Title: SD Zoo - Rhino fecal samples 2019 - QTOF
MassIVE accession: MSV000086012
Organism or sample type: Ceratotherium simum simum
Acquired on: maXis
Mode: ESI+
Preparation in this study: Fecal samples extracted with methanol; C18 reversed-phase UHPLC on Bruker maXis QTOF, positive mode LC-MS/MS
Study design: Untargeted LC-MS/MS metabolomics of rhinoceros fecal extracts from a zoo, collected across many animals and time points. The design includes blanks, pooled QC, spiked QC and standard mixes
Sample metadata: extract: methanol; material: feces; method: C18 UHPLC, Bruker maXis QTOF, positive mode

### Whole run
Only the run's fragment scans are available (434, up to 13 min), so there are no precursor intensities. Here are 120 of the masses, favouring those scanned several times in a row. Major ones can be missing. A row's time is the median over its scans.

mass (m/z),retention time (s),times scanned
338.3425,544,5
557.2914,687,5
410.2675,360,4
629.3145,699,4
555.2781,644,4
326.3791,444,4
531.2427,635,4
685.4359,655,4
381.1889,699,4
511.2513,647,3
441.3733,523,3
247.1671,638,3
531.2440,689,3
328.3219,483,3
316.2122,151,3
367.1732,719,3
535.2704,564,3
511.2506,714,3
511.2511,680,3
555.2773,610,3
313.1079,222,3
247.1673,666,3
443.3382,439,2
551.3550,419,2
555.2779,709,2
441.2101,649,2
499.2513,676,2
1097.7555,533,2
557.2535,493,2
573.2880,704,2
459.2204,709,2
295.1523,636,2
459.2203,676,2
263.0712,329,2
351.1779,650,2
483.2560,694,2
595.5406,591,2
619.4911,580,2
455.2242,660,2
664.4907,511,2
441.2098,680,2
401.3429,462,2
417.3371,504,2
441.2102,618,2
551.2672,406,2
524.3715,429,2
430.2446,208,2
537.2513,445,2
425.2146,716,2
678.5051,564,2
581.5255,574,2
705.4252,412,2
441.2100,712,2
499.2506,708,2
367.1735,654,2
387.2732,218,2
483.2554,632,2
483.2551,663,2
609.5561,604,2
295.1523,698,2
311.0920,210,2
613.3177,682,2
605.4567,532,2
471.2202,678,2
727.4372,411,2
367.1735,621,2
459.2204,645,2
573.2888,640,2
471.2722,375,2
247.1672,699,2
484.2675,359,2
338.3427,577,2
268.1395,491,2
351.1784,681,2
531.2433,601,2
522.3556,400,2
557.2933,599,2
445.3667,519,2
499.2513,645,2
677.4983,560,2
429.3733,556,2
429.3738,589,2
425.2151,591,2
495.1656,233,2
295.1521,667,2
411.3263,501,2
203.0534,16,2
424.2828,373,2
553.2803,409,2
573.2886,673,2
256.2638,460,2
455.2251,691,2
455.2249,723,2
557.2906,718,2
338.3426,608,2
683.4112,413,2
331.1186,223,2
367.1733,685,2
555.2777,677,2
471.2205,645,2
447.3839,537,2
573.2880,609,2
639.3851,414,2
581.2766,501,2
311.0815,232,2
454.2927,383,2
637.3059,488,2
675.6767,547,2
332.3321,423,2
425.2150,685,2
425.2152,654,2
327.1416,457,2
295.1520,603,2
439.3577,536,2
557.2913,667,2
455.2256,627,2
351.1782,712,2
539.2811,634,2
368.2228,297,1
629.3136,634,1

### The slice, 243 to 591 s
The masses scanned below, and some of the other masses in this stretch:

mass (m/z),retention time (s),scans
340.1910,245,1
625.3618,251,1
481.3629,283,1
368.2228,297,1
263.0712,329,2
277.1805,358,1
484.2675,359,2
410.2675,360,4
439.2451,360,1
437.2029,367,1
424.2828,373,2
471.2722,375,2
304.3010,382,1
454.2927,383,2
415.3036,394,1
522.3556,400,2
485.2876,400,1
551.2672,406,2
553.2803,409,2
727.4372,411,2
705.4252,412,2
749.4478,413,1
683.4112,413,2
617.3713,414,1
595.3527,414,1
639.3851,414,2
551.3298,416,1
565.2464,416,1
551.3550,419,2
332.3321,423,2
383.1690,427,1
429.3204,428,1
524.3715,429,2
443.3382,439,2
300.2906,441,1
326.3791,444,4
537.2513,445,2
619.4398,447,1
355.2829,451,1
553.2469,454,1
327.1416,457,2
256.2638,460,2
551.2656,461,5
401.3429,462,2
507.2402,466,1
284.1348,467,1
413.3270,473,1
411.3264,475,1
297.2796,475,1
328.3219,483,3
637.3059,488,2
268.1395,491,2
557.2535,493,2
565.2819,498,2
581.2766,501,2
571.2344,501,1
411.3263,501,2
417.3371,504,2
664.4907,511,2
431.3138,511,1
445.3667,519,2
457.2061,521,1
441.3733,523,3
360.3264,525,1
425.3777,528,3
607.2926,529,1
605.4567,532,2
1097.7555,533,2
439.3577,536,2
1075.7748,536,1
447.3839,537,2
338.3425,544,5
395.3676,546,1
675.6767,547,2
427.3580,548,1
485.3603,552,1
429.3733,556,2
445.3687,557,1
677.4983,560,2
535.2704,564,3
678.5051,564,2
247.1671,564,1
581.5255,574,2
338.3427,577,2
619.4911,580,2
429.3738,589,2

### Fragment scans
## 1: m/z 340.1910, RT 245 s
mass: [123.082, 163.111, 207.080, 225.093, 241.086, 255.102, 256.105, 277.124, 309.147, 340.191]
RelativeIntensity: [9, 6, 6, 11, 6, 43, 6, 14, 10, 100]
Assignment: The ion is C21H26NO3+.
Annotated peaks:
- m/z 163.111 C11H15O+
- m/z 207.080 C15H11O+
- m/z 225.093 C15H13O2+
- m/z 241.086 C15H13O3+
- m/z 255.102 C16H15O3+
- m/z 277.124 C19H17O2+
- m/z 309.147 C20H21O3+
- m/z 340.191 precursor

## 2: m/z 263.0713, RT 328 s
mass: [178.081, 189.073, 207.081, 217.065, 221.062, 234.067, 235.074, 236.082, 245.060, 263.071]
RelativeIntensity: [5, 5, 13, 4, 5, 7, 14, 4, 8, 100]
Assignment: The ion is C17H11O3+.
Annotated peaks:
- m/z 207.081 C15H11O+
- m/z 217.065 C16H9O+
- m/z 235.074 C16H11O2+
- m/z 245.060 C17H9O2+
- m/z 263.071 precursor

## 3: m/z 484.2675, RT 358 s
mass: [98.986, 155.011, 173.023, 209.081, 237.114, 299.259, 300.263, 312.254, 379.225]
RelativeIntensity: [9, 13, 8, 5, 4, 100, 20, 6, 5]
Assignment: The ion is C21H43NO9P+. Class: Glycerophospholipids.
Annotated peaks:
- m/z 155.011 C3H8O5P+
- m/z 299.259 C18H35O3+
- m/z 312.254 C18H34NO3+
- m/z 379.225 C18H36O6P+

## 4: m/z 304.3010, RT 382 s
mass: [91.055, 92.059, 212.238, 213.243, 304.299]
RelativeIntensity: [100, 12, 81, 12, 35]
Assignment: Benzododecinium, CCCCCCCCCCCC[N+](C)(C)Cc1ccccc1 or a close isomer (C21H38N, [M]+). Class: Benzene and substituted derivatives.
Annotated peaks:
- m/z 91.055 C7H7+
- m/z 212.238 C14H30N+
- m/z 304.299 precursor

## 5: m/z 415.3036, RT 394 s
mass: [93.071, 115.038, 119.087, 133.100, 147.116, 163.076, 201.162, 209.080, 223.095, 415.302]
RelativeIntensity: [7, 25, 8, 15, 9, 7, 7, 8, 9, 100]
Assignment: Small ions: 119.087 C9H11+, 93.071 C7H9+. Ranked ion formulas (unconfirmed): C21H44NaO6+, score 0.12. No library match.

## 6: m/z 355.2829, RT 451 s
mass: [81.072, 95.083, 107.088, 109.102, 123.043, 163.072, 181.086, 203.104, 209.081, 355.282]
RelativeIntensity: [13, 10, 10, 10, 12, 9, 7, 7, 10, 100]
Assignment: Tentative composition C21H39O4+. A better scan would help confirm this.

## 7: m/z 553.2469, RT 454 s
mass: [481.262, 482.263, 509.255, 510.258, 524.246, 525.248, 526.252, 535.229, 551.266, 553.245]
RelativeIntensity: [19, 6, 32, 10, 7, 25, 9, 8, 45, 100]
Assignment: Likely formula C32H32N4O5 ([M+H]+, ion C32H33N4O5+). A better scan would help confirm this.
Annotated peaks:
- m/z 481.262 C30H33N4O2+
- m/z 509.255 C31H33N4O3+
- m/z 525.248 C31H33N4O4+
- m/z 553.245 precursor

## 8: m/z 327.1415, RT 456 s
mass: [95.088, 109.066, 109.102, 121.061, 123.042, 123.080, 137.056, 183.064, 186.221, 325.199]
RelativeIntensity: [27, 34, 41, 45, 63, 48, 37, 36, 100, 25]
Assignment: Tentative composition C14H24NaO7+. The call may need more than this one scan.
Annotated peaks:
- m/z 109.066 C7H9O+
- m/z 109.102 C8H13+
- m/z 123.080 C8H11O+
- m/z 183.064 C7H12NaO4+

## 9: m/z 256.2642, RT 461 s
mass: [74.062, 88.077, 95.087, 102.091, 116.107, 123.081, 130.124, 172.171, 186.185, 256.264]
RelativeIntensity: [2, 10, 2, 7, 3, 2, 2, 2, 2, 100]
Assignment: [M+H]+ of C16H33NO; a weak lead is Palmitamide, CCCCCCCCCCCCCCCC(N)=O or something close to it. Class: Fatty Acyls.
Chance of each structure for C16H33NO [M+H]+:
- Palmitamide, CCCCCCCCCCCCCCCC(N)=O (0.46)
- N-methylpentadecanamide, CCCCCCCCCCCCCCC(=O)NC (0.05)
- other (0.49)
Annotated peaks:
- m/z 88.077 C4H10NO+
- m/z 102.091 C5H12NO+
- m/z 116.107 C6H14NO+
- m/z 186.185 C11H24NO+
- m/z 256.264 precursor

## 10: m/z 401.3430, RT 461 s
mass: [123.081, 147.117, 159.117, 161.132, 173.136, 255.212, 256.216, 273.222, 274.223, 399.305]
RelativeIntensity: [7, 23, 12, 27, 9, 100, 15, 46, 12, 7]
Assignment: Likely formula C27H44O2 ([M+H]+, ion C27H45O2+). Class: Steroids and steroid derivatives.
Chance of each structure:
- C=C(C)CCC1OC2CC3C4CCC5CC(O)CCC5(C)C4CCC3(C)C2C1C as [M+H]+ (0.28)
- CC(CO)CCC1OC2CC3C4CCC5CC(O)CCC5(C)C4CCC3(C)C2C1C as [M+H-H2O]+ (0.06)
- CC(CO)CCC1OC2CC3C4CC=C5CCCCC5(C)C4CCC3(C)C2C1C as [M+H]+ (0.05)
- Sapogenins, CC1CCC2(OC1)OC1CC3C4CCC5CCCCC5(C)C4CCC3(C)C1C2C as [M+H]+ (0.04)
- other (0.57)
Annotated peaks:
- m/z 123.081 C8H11O+
- m/z 147.117 C11H15+
- m/z 159.117 C12H15+
- m/z 161.132 C12H17+
- m/z 255.212 C19H27+
- m/z 273.222 C19H29O+

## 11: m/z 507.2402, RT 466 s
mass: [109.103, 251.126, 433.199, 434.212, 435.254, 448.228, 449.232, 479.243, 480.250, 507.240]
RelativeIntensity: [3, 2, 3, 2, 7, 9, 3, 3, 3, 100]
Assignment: Precursor loses CO to 479.243. Small ions: 109.103 C8H13+. Ranked ion formulas (unconfirmed): C30H35O7+, score 0.12. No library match.

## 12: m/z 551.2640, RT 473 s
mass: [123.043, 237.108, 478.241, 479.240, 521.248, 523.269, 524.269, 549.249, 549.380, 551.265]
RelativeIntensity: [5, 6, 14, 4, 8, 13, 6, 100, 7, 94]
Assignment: Precursor loses CO to 523.269. Ranked ion formulas (unconfirmed): C30H36FN4O5+, score 0.09. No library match.

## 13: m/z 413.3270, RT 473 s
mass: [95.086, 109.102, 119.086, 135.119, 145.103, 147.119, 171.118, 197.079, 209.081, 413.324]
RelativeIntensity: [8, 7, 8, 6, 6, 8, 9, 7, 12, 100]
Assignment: Small ions: 145.103 C11H13+, 119.086 C9H11+, 109.102 C8H13+, 95.086 C7H11+. Formula: undetermined. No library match.

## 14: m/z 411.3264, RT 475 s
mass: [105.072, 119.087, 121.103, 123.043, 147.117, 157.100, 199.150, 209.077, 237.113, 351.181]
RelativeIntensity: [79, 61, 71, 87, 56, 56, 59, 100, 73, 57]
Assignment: Tentative composition C28H43O2+. Much of the strong signal is not assigned to this ion.

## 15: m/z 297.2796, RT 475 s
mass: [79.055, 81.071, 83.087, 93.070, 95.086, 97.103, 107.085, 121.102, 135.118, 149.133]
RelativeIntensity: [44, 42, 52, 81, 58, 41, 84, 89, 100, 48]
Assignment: Tentatively the lipid FA 18:1 methyl ester (C19H36O2, [M+H]+).
Annotated peaks:
- m/z 79.055 C6H7+
- m/z 81.071 C6H9+
- m/z 83.087 C6H11+
- m/z 93.070 C7H9+
- m/z 95.086 C7H11+
- m/z 97.103 C7H13+
- m/z 107.085 C8H11+
- m/z 121.102 C9H13+
- m/z 135.118 C10H15+
- m/z 149.133 C11H17+

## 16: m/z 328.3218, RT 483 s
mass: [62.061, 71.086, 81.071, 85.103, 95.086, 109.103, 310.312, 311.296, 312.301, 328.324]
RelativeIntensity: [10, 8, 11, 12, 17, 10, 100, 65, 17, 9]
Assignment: [M+H]+ of C20H41NO2; a weak lead is NAE 18:0, CCCCCCCCCCCCCCCCCC(=O)NCCO or something close to it.
Chance of each structure for C20H41NO2 [M+H]+:
- NAE 18:0, CCCCCCCCCCCCCCCCCC(=O)NCCO (0.36)
- other (0.64)
Annotated peaks:
- m/z 62.061 C2H8NO+
- m/z 71.086 C5H11+
- m/z 81.071 C6H9+
- m/z 95.086 C7H11+
- m/z 310.312 C20H40NO+
- m/z 311.296 C20H39O2+
- m/z 328.324 precursor

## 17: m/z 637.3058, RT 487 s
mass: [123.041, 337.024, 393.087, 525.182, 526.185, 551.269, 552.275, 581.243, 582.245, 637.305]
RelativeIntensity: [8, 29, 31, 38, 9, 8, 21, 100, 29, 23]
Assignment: Tentative composition C33H51O8P2+.
Chance of each structure for C33H50O8P2 [M+H]+:
- CC(C)(C)c1ccc(OP2(=O)OCC3(CO2)COP(=O)(Oc2ccc(C(C)(C)C)cc2C(C)(C)C)OC3)c(C(C)(C)C)c1 (0.47)
- other (0.53)
Annotated peaks:
- m/z 393.087 C15H23O8P2+
- m/z 525.182 C25H35O8P2+
- m/z 551.269 C29H45O6P2+
- m/z 581.243 C29H43O8P2+
- m/z 637.305 precursor

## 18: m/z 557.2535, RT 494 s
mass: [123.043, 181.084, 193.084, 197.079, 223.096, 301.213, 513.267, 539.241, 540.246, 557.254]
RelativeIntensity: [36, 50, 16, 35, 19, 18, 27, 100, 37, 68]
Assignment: Precursor loses H2O to 539.241. Formula: undetermined. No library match.

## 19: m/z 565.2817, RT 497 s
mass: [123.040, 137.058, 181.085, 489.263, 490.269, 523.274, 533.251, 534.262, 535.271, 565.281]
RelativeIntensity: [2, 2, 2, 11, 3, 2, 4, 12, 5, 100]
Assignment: Tentative composition C34H37N4O4+.
Chance of each structure for C34H36N4O4 [M+H]+:
- CCCCc1nc(C)n(-c2ccc3c(c2)C(O)CC3)c(=O)c1Cc1ccc(-c2ccccc2C(=NOC)NC=O)cc1 (0.08)
- C=Cc1c2[nH]c(c1C)C=C1NC(=C3c4[nH]c(c(C)c4C(=O)C3C(=O)OC)C=c3[nH]c(c(C=O)c3CC)=C2)C(CC)C1C (0.07)
- other (0.85)
Annotated peaks:
- m/z 489.263 C32H33N4O+
- m/z 523.274 C32H35N4O3+
- m/z 533.251 C33H33N4O3+
- m/z 535.271 C33H35N4O3+
- m/z 565.281 precursor

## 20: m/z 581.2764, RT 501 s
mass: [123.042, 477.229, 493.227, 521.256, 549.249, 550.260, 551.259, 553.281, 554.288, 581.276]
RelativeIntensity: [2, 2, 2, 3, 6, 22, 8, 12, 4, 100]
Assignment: Precursor loses CO to 553.281, CH4O to 549.249, C2H4O2 to 521.256. Formula: undetermined. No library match.

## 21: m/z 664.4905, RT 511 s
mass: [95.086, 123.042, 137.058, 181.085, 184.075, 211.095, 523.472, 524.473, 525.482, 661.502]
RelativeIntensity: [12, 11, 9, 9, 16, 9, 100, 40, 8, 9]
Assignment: The ion is C35H71NO8P+. Class: Glycerophospholipids.
Annotated peaks:
- m/z 95.086 C7H11+
- m/z 211.095 C11H15O4+
- m/z 523.472 C33H63O4+

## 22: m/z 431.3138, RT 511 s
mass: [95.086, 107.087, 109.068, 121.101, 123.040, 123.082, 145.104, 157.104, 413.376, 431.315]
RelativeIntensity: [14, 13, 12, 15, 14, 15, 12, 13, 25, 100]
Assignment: Tentative composition C27H43O4+.

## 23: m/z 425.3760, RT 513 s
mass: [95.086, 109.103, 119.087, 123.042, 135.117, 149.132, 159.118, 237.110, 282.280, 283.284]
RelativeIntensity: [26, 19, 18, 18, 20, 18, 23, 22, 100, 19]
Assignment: Small ions: 159.118 C12H15+, 149.132 C11H17+, 135.117 C10H15+, 95.086 C7H11+. Ranked ion formulas (unconfirmed): C25H49N2O3+, score 0.17. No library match.

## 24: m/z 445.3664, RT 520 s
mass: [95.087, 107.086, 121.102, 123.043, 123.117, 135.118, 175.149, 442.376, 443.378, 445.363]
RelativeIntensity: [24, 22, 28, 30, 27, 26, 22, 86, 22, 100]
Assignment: Small ions: 135.118 C10H15+, 123.117 C9H15+, 121.102 C9H13+, 107.086 C8H11+. Formula: undetermined. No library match.

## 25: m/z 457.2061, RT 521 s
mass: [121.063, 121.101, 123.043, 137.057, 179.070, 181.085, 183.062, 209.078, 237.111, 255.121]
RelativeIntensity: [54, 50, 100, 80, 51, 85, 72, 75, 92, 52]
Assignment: Small ions: 121.101 C9H13+. Ranked ion formulas (unconfirmed): C20H34NaO10+, score 0.10. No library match.

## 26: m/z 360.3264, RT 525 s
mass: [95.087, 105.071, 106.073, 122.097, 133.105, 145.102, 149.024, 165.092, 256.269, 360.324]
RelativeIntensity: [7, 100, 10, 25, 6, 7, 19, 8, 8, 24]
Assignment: The ion is C24H42NO+. A better scan would help confirm this.

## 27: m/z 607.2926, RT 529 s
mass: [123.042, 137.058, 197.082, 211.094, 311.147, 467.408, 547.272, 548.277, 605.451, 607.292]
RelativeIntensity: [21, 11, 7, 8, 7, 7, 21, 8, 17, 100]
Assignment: Tentative composition C36H39N4O5+. A better scan would help confirm this.
Annotated peaks:
- m/z 547.272 C34H35N4O3+
- m/z 607.292 precursor

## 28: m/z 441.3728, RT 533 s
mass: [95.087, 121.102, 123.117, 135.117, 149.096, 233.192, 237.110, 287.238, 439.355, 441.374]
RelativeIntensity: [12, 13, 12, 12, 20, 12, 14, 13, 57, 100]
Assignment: The ion is C30H49O2+. Class: Prenol lipids.
Annotated peaks:
- m/z 95.087 C7H11+
- m/z 121.102 C9H13+
- m/z 123.117 C9H15+
- m/z 135.117 C10H15+
- m/z 149.096 C10H13O+
- m/z 233.192 C16H25O+
- m/z 287.238 C20H31O+
- m/z 441.374 precursor

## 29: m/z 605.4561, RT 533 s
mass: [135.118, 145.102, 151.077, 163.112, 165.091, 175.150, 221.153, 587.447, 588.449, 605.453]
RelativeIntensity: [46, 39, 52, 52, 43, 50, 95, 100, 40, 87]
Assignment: Tentative composition C40H61O4+. Class: Prenol lipids.
Annotated peaks:
- m/z 145.102 C11H13+
- m/z 163.112 C11H15O+
- m/z 165.091 C10H13O2+
- m/z 175.150 C13H19+
- m/z 221.153 C14H21O2+
- m/z 587.447 C40H59O3+
- m/z 605.453 precursor

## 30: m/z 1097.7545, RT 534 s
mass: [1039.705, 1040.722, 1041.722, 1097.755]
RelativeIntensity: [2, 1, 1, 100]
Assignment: [M+Na]+ of C57H102N8O11; a weak lead is CCC(C)CC(C)CC(C)CC1NC(=O)C(C(C)C)N(C)C(=O)C(C(C)CC)OC(=O)C(C(C)(C)O)N(C)C(=O)C(CC(C)C)NC(=O)C(C(C)C)N(C)C(=O)C(C(C)CC)NC(=O)C2CCCN2C(=O)CN(C)C1=O or something close to it. Class: Peptidomimetics. Another ion of the same compound would help confirm this.
Annotated peaks:
- m/z 1039.705 C55H96N6NaO11+
- m/z 1040.722 C56H99N5NaO11+
- m/z 1097.755 precursor

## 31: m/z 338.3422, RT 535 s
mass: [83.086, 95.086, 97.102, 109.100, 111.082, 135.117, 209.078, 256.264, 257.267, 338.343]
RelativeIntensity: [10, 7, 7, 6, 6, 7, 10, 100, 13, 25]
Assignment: Likely formula C22H43NO ([M+H]+, ion C22H44NO+).
Annotated peaks:
- m/z 83.086 C6H11+
- m/z 95.086 C7H11+
- m/z 97.102 C7H13+
- m/z 109.100 C8H13+
- m/z 111.082 C7H11O+
- m/z 135.117 C10H15+
- m/z 256.264 C16H34NO+
- m/z 338.343 precursor

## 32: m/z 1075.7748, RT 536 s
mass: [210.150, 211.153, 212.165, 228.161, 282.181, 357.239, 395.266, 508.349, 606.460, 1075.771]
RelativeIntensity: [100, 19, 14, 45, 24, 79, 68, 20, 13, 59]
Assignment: Comes out with scan 30, and together they fit one molecule, C57H102N8O11, as [M+Na]+ there and [M+H]+ here. [M+H]+ of C57H102N8O11; probably CCC(C)CC(C)CC(C)CC1NC(=O)C(C(C)C)N(C)C(=O)C(C(C)CC)OC(=O)C(C(C)(C)O)N(C)C(=O)C(CC(C)C)NC(=O)C(C(C)C)N(C)C(=O)C(C(C)CC)NC(=O)C2CCCN2C(=O)CN(C)C1=O or a near isomer. Class: Peptidomimetics.
Annotated peaks:
- m/z 210.150 C12H20NO2+
- m/z 212.165 C12H22NO2+
- m/z 228.161 C12H22NO3+
- m/z 282.181 C14H24N3O3+
- m/z 1075.771 precursor

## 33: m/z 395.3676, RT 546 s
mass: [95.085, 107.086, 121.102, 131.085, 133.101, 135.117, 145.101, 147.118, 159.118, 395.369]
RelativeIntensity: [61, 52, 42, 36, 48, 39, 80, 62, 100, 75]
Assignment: Tentative composition C29H47+.
Chance of each structure for C29H46 [M+H]+:
- CCC(C=CC(C)C1CCC2C3CC=C4C=CCCC4(C)C3CCC12C)C(C)C (0.08)
- CC=C(CCC(C)C1CCC2C3CC=C4C=CCCC4(C)C3CCC12C)C(C)C (0.07)
- CCC(C=CC(C)C1CCC2C3C=CC45CC4CCC5(C)C3CCC12C)C(C)C (0.07)
- other (0.78)
Annotated peaks:
- m/z 95.085 C7H11+
- m/z 107.086 C8H11+
- m/z 121.102 C9H13+
- m/z 131.085 C10H11+
- m/z 133.101 C10H13+
- m/z 135.117 C10H15+
- m/z 145.101 C11H13+
- m/z 147.118 C11H15+
- m/z 159.118 C12H15+
- m/z 395.369 precursor

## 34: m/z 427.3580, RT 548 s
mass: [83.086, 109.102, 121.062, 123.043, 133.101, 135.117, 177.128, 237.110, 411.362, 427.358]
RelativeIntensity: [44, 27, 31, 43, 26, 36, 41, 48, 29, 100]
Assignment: The ion is C29H47O2+.

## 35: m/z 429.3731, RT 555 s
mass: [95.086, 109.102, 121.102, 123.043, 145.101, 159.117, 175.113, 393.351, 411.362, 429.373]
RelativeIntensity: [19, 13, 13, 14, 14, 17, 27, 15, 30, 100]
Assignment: Likely formula C29H48O2 ([M+H]+, ion C29H49O2+). Class: Steroids and steroid derivatives.
Chance of each structure for C29H48O2 [M+H]+:
- CCC(CCC(C)C1CCC2C3C(=O)C=C4CC(O)CCC4(C)C3CCC12C)C(C)C (0.23)
- 6alpha-hydroxystigmast-4-en-3-one, CCC(CCC(C)C1CCC2C3CC(O)C4=CC(=O)CCC4(C)C3CCC12C)C(C)C (0.10)
- CCC(CCC(C)C1CCC2C3C(C=O)=C4CC(O)CCC4(C)C3CCC12C)C(C)C (0.05)
- other (0.62)
Annotated peaks:
- m/z 95.086 C7H11+
- m/z 109.102 C8H13+
- m/z 121.102 C9H13+
- m/z 145.101 C11H13+
- m/z 159.117 C12H15+
- m/z 175.113 C12H15O+
- m/z 393.351 C29H45+
- m/z 411.362 C29H47O+
- m/z 429.373 precursor

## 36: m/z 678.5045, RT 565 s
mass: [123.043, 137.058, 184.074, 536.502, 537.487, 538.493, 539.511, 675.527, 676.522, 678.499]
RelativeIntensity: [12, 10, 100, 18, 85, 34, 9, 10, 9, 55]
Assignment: The ion is C36H73NO8P+. Class: Glycerophospholipids.
Annotated peaks:
- m/z 184.074 C5H15NO4P+
- m/z 536.502 C34H66NO3+
- m/z 537.487 C34H65O4+
- m/z 678.499 precursor

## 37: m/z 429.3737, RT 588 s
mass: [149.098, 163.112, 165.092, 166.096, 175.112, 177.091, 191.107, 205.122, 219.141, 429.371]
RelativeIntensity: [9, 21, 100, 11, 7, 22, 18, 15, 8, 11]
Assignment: The ion is C29H49O2+. Class: Prenol lipids.
Chance of each structure:
- Cc1c(C)c2c(c(C)c1O)C=CC(C)(CCCC(C)CCCC(C)CCCC(C)C)O2 as [M+H]+ (0.12)
- Tocopherylquinone, CC1=C(C)C(=O)C(CCC(C)(O)CCCC(C)CCCC(C)CCCC(C)C)=C(C)C1=O as [M+H-H2O]+ (0.09)
- Cc1c(C)c2c(c(C)c1O)CCC(C)(CCCC(C)CCCC(C)CCCC(C)(C)O)O2 as [M+H-H2O]+ (0.04)
- 13-hydroxy-alpha-tocopherol, Cc1c(C)c2c(c(C)c1O)CCC(C)(CCCC(C)CCCC(C)CCCC(C)CO)O2 as [M+H-H2O]+ (0.03)
- other (0.72)
Annotated peaks:
- m/z 163.112 C11H15O+
- m/z 165.092 C10H13O2+
- m/z 175.112 C12H15O+
- m/z 191.107 C12H15O2+
- m/z 205.122 C13H17O2+
- m/z 429.371 precursor

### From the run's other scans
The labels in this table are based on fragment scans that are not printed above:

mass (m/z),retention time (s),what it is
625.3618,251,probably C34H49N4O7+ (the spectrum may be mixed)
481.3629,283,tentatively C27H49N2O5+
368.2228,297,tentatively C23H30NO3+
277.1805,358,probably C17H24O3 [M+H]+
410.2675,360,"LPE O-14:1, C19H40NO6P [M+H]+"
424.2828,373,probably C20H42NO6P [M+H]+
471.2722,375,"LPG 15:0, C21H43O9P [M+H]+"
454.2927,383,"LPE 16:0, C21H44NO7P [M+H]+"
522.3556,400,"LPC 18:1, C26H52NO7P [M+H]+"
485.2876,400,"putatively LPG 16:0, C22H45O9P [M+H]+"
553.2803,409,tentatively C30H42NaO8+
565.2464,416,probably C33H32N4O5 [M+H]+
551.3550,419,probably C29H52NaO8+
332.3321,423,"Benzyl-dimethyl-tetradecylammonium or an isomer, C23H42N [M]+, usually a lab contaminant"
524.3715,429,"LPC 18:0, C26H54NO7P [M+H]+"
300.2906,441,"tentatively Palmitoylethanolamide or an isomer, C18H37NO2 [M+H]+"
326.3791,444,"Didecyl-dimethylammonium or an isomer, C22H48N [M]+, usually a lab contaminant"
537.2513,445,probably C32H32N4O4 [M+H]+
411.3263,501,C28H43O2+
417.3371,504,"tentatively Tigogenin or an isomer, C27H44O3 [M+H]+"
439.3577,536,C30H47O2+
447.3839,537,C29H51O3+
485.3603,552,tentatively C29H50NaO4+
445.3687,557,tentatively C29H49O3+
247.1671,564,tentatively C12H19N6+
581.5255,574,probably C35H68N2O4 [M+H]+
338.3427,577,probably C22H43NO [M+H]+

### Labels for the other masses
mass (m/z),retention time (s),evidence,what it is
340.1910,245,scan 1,C21H26NO3+
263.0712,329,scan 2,C17H11O3+
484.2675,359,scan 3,C21H43NO9P+
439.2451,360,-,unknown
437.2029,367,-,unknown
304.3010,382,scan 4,"Benzododecinium or an isomer, C21H38N [M]+, usually a lab contaminant"
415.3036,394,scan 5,unknown
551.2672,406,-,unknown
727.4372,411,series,"probably an ethoxylated polymer, in a series with steps of C2H4O"
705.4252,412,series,"probably an ethoxylated polymer, in a series with steps of C2H4O"
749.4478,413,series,"probably an ethoxylated polymer, in a series with steps of C2H4O"
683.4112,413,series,"probably an ethoxylated polymer, in a series with steps of C2H4O"
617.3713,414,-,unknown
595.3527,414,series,"probably an ethoxylated polymer, in a series with steps of C2H4O"
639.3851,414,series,"probably an ethoxylated polymer, in a series with steps of C2H4O"
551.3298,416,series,"probably an ethoxylated polymer, in a series with steps of C2H4O"
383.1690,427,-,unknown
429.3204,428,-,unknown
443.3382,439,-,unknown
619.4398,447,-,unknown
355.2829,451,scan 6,tentatively C21H39O4+
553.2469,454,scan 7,probably C32H32N4O5 [M+H]+
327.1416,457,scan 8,tentatively C14H24NaO7+
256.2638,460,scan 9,"tentatively Palmitamide or an isomer, C16H33NO [M+H]+, usually a lab contaminant"
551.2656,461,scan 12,unknown
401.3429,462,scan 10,probably C27H44O2 [M+H]+
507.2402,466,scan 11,unknown
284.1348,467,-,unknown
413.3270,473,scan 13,unknown
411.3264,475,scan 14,tentatively C28H43O2+ (the spectrum may be mixed)
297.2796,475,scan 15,"tentatively FA 18:1 methyl ester, C19H36O2 [M+H]+"
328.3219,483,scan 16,"tentatively NAE 18:0 or an isomer, C20H41NO2 [M+H]+"
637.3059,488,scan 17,tentatively C33H51O8P2+
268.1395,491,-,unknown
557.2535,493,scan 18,unknown
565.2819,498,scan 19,tentatively C34H37N4O4+
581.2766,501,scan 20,unknown
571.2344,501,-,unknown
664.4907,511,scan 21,C35H71NO8P+
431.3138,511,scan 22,tentatively C27H43O4+
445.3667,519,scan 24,unknown
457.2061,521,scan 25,unknown
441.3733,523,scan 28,C30H49O2+
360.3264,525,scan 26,probably C24H42NO+
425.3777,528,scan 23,unknown
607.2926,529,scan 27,tentatively C36H39N4O5+
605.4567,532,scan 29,tentatively C40H61O4+
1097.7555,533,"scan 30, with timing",probably [M+Na]+ of the molecule that gives 1075.7748 (C57H102N8O11)
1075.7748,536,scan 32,"likely CCC(C)CC(C)CC(C)CC1NC(=O)C(C(C)C)N(C)C(=O)C(C(C)CC)OC(=O)C(C(C)(C)O)N(C)C(=O)C(CC(C)C)NC(=O)C(C(C)C)N(C)C(=O)C(C(C)CC)NC(=O)C2CCCN2C(=O)CN(C)C1=O or an isomer, C57H102N8O11 [M+H]+"
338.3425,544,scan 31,probably C22H43NO [M+H]+
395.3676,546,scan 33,tentatively C29H47+
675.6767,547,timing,probably [2M+H]+ of the molecule that gives 338.3425 (C22H43NO)
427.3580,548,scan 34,probably C29H47O2+
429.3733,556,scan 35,probably C29H48O2 [M+H]+
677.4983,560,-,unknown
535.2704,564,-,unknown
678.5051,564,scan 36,C36H73NO8P+
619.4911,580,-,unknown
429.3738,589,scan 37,C29H49O2+

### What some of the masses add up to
- At 536 s, 2 masses probably come from one molecule, likely CCC(C)CC(C)CC(C)CC1NC(=O)C(C(C)C)N(C)C(=O)C(C(C)CC)OC(=O)C(C(C)(C)O)N(C)C(=O)C(CC(C)C)NC(=O)C(C(C)C)N(C)C(=O)C(C(C)CC)NC(=O)C2CCCN2C(=O)CN(C)C1=O or an isomer (C57H102N8O11): 1075.7748 [M+H]+ and 1097.7555 [M+Na]+.
- At 544 s, 2 masses probably come from one molecule, C22H43NO: 338.3425 [M+H]+ and 675.6767 [2M+H]+.